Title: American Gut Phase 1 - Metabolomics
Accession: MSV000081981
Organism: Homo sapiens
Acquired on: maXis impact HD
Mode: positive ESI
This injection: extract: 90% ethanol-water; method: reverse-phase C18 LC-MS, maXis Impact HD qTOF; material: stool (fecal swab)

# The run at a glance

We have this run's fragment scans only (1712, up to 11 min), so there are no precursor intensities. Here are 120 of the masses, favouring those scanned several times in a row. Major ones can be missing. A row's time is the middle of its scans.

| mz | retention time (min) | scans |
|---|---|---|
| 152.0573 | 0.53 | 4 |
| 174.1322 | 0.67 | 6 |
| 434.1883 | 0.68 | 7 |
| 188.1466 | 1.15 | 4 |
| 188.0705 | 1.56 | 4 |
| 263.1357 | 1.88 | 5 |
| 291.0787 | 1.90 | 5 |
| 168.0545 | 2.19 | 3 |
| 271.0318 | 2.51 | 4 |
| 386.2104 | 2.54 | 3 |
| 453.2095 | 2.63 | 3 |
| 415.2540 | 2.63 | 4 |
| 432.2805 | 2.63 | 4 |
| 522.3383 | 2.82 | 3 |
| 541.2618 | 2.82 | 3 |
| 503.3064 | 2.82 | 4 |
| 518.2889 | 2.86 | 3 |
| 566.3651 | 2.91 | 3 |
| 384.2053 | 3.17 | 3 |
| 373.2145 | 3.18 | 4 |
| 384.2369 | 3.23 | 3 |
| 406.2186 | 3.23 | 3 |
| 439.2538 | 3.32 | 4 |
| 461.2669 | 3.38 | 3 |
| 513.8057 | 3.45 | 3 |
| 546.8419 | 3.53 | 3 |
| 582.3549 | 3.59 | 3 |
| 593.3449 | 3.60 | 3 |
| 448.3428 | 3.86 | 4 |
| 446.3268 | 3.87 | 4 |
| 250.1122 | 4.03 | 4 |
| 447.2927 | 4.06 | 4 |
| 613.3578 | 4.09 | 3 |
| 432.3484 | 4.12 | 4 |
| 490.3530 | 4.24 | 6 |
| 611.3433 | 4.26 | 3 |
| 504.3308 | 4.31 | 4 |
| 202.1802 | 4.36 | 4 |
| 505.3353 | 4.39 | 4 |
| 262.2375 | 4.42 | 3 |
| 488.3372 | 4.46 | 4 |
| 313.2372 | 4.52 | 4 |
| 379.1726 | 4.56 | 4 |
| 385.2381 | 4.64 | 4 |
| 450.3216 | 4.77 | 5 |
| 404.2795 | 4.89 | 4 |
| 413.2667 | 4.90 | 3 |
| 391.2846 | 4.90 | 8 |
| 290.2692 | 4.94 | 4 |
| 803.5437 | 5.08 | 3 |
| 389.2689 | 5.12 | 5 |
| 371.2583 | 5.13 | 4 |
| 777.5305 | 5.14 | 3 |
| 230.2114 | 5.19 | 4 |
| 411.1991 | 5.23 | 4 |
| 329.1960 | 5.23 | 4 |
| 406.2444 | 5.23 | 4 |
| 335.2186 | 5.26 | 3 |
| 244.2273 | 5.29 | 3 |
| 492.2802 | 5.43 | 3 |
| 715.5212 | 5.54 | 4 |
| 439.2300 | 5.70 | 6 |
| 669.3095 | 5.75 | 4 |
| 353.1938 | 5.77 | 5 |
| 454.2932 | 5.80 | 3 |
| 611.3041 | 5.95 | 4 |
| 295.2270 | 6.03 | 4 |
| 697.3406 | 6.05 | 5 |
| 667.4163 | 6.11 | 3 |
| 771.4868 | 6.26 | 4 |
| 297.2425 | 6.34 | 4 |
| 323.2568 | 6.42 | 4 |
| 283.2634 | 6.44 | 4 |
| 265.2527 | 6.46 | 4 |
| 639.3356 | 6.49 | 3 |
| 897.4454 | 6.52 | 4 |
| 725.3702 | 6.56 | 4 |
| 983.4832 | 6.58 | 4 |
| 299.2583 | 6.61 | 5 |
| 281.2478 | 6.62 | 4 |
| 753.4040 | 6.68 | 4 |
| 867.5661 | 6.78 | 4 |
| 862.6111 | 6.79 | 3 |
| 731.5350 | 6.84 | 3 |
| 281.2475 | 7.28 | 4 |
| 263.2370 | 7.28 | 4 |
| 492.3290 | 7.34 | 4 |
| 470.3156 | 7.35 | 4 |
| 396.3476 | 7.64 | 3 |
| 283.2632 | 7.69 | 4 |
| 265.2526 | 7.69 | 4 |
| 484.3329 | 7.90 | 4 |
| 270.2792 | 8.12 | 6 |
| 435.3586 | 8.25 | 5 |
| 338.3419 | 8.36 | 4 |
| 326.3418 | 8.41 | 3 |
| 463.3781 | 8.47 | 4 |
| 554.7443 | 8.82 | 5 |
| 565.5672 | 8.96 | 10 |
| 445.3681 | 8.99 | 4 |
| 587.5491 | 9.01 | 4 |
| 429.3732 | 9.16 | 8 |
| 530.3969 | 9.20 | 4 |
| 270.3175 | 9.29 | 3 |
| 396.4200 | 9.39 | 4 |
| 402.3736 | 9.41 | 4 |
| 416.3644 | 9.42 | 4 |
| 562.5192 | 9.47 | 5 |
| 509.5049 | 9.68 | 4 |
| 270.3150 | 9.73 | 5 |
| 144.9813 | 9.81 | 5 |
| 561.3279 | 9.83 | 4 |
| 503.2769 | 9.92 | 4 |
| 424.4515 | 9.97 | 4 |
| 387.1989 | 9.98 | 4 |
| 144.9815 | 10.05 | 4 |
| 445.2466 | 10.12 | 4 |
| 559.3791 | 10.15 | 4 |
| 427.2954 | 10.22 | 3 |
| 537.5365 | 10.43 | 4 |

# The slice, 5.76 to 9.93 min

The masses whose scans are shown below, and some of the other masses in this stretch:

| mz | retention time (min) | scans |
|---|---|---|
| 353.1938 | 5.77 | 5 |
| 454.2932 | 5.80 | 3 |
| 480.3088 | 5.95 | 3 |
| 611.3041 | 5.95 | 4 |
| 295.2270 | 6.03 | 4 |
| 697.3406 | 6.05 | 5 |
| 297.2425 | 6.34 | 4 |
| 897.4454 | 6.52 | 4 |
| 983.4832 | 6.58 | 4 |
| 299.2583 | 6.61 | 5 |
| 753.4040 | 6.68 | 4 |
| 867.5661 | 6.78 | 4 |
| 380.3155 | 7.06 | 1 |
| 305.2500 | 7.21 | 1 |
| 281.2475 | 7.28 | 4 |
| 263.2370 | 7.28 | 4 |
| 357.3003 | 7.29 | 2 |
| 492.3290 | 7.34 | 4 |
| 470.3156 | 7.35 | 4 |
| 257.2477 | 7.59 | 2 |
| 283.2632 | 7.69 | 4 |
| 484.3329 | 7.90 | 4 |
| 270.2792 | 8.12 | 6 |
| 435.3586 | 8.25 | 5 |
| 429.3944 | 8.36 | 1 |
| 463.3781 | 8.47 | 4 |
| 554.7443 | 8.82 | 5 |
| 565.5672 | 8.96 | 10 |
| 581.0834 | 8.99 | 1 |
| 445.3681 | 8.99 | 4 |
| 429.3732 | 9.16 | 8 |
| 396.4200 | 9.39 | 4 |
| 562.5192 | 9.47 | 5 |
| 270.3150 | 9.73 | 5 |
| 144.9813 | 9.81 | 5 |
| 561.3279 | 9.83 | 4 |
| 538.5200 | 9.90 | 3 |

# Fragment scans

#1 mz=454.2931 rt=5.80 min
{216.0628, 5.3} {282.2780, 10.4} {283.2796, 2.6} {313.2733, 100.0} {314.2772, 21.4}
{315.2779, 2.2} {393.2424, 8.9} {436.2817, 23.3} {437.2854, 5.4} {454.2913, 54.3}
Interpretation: LPE 16:0, C21H44NO7P, [M+H]+; lysophosphatidylethanolamine by its class-specific fragments.
Peak formulas, by exact mass:
- 216.0628 = C5H15NO6P+
- 282.2780 = C18H36NO+
- 313.2733 = C19H37O3+
- 436.2817 = C21H43NO6P+ (loss of H2O)
- 454.2913 = C21H45NO7P+ (precursor)

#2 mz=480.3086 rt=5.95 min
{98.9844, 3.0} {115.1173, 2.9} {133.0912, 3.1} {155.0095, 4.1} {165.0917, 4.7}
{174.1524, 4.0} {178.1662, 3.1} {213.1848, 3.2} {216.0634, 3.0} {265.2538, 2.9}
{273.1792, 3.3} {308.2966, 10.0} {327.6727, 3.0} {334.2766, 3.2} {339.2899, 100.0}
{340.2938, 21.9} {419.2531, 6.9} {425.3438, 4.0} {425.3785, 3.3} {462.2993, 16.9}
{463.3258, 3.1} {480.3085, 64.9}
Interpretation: LPE 18:1, C23H46NO7P, [M+H]+; lysophosphatidylethanolamine by its class-specific fragments.
Peak formulas, by exact mass:
- 155.0095 = C3H8O5P+
- 419.2531 = C21H40O6P+ (loss of C2H7NO)
- 480.3085 = C23H47NO7P+ (precursor)

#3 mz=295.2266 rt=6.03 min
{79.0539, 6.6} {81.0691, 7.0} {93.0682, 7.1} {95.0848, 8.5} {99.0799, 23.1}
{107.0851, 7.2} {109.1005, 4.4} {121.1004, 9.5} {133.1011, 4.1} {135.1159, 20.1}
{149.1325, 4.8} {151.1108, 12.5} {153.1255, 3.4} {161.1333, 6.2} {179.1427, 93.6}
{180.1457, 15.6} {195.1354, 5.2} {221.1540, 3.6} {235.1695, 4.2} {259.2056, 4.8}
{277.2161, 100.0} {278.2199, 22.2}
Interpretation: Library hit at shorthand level: FA 18:3;O | C18H30O3 | [M+H]+.
Peak formulas, by exact mass:
- 81.0691 = C6H9+
- 95.0848 = C7H11+
- 99.0799 = C6H11O+
- 107.0851 = C8H11+
- 109.1005 = C8H13+
- 121.1004 = C9H13+
- 133.1011 = C10H13+
- 135.1159 = C10H15+
- 149.1325 = C11H17+
- 151.1108 = C10H15O+
- 179.1427 = C12H19O+
- 259.2056 = C18H27O+ (loss of 2 H2O)
- 277.2161 = C18H29O2+ (loss of H2O)

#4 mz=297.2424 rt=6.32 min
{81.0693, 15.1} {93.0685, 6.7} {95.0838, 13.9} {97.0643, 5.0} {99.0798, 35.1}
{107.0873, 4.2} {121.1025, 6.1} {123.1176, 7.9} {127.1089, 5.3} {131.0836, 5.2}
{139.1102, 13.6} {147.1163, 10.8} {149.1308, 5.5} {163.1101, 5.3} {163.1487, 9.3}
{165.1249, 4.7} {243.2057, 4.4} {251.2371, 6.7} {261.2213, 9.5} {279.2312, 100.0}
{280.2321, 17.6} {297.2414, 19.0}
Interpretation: Likely formula C18H32O3 ([M+H]+, ion C18H33O3+).
Peak formulas, by exact mass:
- 81.0693 = C6H9+
- 93.0685 = C7H9+
- 97.0643 = C6H9O+
- 99.0798 = C6H11O+
- 139.1102 = C9H15O+
- 147.1163 = C11H15+
- 261.2213 = C18H29O+ (loss of 2 H2O)
- 279.2312 = C18H31O2+ (loss of H2O)
- 297.2414 = C18H33O3+ (precursor)

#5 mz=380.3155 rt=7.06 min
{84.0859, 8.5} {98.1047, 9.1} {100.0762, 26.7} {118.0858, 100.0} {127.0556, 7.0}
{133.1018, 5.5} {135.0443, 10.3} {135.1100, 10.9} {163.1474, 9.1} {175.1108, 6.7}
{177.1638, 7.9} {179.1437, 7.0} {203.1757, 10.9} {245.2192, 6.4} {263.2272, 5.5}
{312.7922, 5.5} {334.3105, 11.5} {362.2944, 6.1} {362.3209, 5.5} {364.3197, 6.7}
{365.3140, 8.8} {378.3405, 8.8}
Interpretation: Likely formula C23H41NO3 ([M+H]+, ion C23H42NO3+).
Peak formulas, by exact mass:
- 100.0762 = C5H10NO+
- 118.0858 = C5H12NO2+
- 135.0443 = C8H7O2+
- 163.1474 = C12H19+
- 175.1108 = C12H15O+
- 177.1638 = C13H21+

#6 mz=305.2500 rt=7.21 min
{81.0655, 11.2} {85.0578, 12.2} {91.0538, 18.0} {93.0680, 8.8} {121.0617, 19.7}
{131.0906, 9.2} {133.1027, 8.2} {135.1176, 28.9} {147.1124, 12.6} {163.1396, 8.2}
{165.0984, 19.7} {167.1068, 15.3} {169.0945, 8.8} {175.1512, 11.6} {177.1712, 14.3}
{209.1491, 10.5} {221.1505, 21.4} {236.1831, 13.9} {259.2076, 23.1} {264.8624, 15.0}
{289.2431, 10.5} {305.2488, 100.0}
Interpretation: Mass differences fit C2H6O to 259.2076. Low-mass fragments fit 91.0538 C7H7+. No formula scored well. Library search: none.

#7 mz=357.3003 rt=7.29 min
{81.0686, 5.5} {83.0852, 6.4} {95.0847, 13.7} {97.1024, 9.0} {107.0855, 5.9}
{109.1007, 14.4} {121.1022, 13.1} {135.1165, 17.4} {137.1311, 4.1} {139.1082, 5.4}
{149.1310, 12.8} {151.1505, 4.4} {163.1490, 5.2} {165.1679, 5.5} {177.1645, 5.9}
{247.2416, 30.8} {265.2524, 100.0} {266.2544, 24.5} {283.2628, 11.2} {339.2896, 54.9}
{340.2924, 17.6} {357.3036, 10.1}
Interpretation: MG 18:1, C21H40O4, [M+H]+ (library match).
Peak formulas, by exact mass:
- 83.0852 = C6H11+
- 95.0847 = C7H11+
- 107.0855 = C8H11+
- 109.1007 = C8H13+
- 135.1165 = C10H15+
- 137.1311 = C10H17+
- 149.1310 = C11H17+
- 247.2416 = C18H31+
- 265.2524 = C18H33O+ (loss of C3H8O3)
- 283.2628 = C18H35O2+ (loss of C3H6O2)

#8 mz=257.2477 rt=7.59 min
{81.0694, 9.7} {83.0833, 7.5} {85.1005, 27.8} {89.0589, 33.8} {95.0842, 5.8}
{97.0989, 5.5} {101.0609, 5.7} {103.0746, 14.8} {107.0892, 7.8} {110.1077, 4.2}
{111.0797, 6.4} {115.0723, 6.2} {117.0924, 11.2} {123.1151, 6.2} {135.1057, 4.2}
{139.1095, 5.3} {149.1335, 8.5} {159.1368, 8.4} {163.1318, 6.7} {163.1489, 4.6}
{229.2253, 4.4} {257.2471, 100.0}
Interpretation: Composition C16H33O2+; not identified further.
Chance of each structure for C16H32O2 [M+H]+:
- Methyl pentadecanoate, CCCCCCCCCCCCCCC(=O)OC 25%
- none of these 75%
Peak formulas, by exact mass:
- 81.0694 = C6H9+
- 85.1005 = C6H13+
- 95.0842 = C7H11+
- 103.0746 = C5H11O2+
- 111.0797 = C7H11O+
- 159.1368 = C9H19O2+ (loss of C7H14)
- 257.2471 = C16H33O2+ (precursor)

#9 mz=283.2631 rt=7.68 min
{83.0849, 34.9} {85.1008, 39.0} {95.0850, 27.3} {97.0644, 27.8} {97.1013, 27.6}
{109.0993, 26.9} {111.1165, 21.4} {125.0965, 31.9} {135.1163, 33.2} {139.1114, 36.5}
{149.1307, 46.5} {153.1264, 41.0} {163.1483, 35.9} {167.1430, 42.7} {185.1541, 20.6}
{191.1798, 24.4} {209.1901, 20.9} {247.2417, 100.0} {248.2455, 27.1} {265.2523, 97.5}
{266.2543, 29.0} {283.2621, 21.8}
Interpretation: Composition C18H35O2+; not identified further.
Peak formulas, by exact mass:
- 83.0849 = C6H11+
- 85.1008 = C6H13+
- 95.0850 = C7H11+
- 97.0644 = C6H9O+
- 97.1013 = C7H13+
- 111.1165 = C8H15+
- 125.0965 = C8H13O+
- 135.1163 = C10H15+
- 139.1114 = C9H15O+
- 153.1264 = C10H17O+
- 167.1430 = C11H19O+
- 209.1901 = C14H25O+ (loss of C4H10O)
- 247.2417 = C18H31+ (loss of 2 H2O)
- 265.2523 = C18H33O+ (loss of H2O)
- 283.2621 = C18H35O2+ (precursor)

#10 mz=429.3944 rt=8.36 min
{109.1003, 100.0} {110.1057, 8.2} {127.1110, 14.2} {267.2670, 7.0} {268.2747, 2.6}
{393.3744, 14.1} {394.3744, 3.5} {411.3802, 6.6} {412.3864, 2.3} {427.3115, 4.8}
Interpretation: Likely formula C26H52O4 ([M+H]+, ion C26H53O4+). Likely class: Fatty Acyls.
Peak formulas, by exact mass:
- 109.1003 = C8H13+
- 127.1110 = C8H15O+
- 267.2670 = C18H35O+

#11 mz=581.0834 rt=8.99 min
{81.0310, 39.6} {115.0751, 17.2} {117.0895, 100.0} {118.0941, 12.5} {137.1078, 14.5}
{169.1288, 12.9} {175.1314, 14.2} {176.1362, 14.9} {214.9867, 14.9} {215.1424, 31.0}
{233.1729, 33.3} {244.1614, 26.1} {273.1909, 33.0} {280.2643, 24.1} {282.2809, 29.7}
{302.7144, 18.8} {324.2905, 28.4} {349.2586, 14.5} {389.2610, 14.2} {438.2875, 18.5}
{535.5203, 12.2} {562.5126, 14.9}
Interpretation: Low-mass fragments fit 115.0751 C6H11O2+. No formula scored well. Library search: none.

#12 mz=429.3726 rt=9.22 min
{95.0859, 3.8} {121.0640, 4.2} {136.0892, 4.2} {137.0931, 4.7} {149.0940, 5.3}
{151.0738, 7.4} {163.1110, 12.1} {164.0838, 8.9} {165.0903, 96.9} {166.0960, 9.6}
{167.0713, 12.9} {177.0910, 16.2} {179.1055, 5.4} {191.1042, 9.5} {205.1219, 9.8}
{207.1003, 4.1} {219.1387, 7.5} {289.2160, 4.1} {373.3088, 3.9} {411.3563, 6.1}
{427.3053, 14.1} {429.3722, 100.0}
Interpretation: Composition C29H49O2+; not identified further.
Peak formulas, by exact mass:
- 121.0640 = C8H9O+
- 151.0738 = C9H11O2+
- 163.1110 = C11H15O+
- 165.0903 = C10H13O2+
- 177.0910 = C11H13O2+
- 179.1055 = C11H15O2+
- 205.1219 = C13H17O2+
- 289.2160 = C19H29O2+
- 373.3088 = C25H41O2+ (loss of C4H8)
- 429.3722 = C29H49O2+ (precursor)

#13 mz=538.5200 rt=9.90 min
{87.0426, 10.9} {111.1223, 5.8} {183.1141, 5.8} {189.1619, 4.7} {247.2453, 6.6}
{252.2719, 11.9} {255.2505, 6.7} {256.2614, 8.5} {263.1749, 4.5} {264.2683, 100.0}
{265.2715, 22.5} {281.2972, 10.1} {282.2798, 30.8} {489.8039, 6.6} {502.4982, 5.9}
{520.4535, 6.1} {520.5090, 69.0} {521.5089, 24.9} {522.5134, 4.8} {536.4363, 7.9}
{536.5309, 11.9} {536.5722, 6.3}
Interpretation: Fragments are those of a ceramide. Mass fits Cer 18:1;O2/16:0, C34H67NO3, as [M+H]+.
Peak formulas, by exact mass:
- 264.2683 = C18H34N+

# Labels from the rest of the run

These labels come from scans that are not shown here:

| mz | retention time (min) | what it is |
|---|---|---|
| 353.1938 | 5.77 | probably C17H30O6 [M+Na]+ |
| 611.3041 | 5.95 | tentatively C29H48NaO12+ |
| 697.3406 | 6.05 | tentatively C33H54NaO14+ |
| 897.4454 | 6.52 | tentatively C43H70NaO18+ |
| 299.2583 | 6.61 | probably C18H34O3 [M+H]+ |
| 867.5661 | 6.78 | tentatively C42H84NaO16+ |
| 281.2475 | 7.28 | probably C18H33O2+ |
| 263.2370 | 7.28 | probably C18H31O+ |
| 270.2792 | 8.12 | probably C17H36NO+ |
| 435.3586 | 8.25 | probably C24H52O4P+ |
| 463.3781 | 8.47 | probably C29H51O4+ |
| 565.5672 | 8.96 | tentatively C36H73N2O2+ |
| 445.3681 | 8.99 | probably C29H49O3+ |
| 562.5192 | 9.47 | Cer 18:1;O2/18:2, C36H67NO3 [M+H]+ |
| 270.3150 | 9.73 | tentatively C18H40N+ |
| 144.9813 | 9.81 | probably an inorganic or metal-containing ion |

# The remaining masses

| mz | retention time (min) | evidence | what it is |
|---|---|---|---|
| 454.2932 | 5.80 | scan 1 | LPE 16:0, C21H44NO7P [M+H]+ |
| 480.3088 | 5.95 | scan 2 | LPE 18:1, C23H46NO7P [M+H]+ |
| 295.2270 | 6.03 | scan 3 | putatively FA 18:3;O, C18H30O3 [M+H]+ |
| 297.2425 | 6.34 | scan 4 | probably C18H32O3 [M+H]+ |
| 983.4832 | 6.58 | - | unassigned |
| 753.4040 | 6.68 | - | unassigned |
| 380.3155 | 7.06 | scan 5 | probably C23H41NO3 [M+H]+ |
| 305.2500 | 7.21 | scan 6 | unassigned |
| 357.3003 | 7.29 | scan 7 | putatively MG 18:1, C21H40O4 [M+H]+ |
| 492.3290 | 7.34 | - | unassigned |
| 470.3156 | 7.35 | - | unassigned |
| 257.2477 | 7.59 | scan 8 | C16H33O2+ |
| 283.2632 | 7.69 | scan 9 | C18H35O2+ |
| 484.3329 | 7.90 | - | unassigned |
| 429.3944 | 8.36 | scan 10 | probably C26H52O4 [M+H]+ |
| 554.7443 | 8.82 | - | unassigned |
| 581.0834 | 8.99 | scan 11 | unassigned |
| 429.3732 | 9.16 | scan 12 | C29H49O2+ |
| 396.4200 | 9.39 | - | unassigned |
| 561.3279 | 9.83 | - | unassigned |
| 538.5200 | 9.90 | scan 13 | Cer 18:1;O2/16:0, C34H67NO3 [M+H]+ |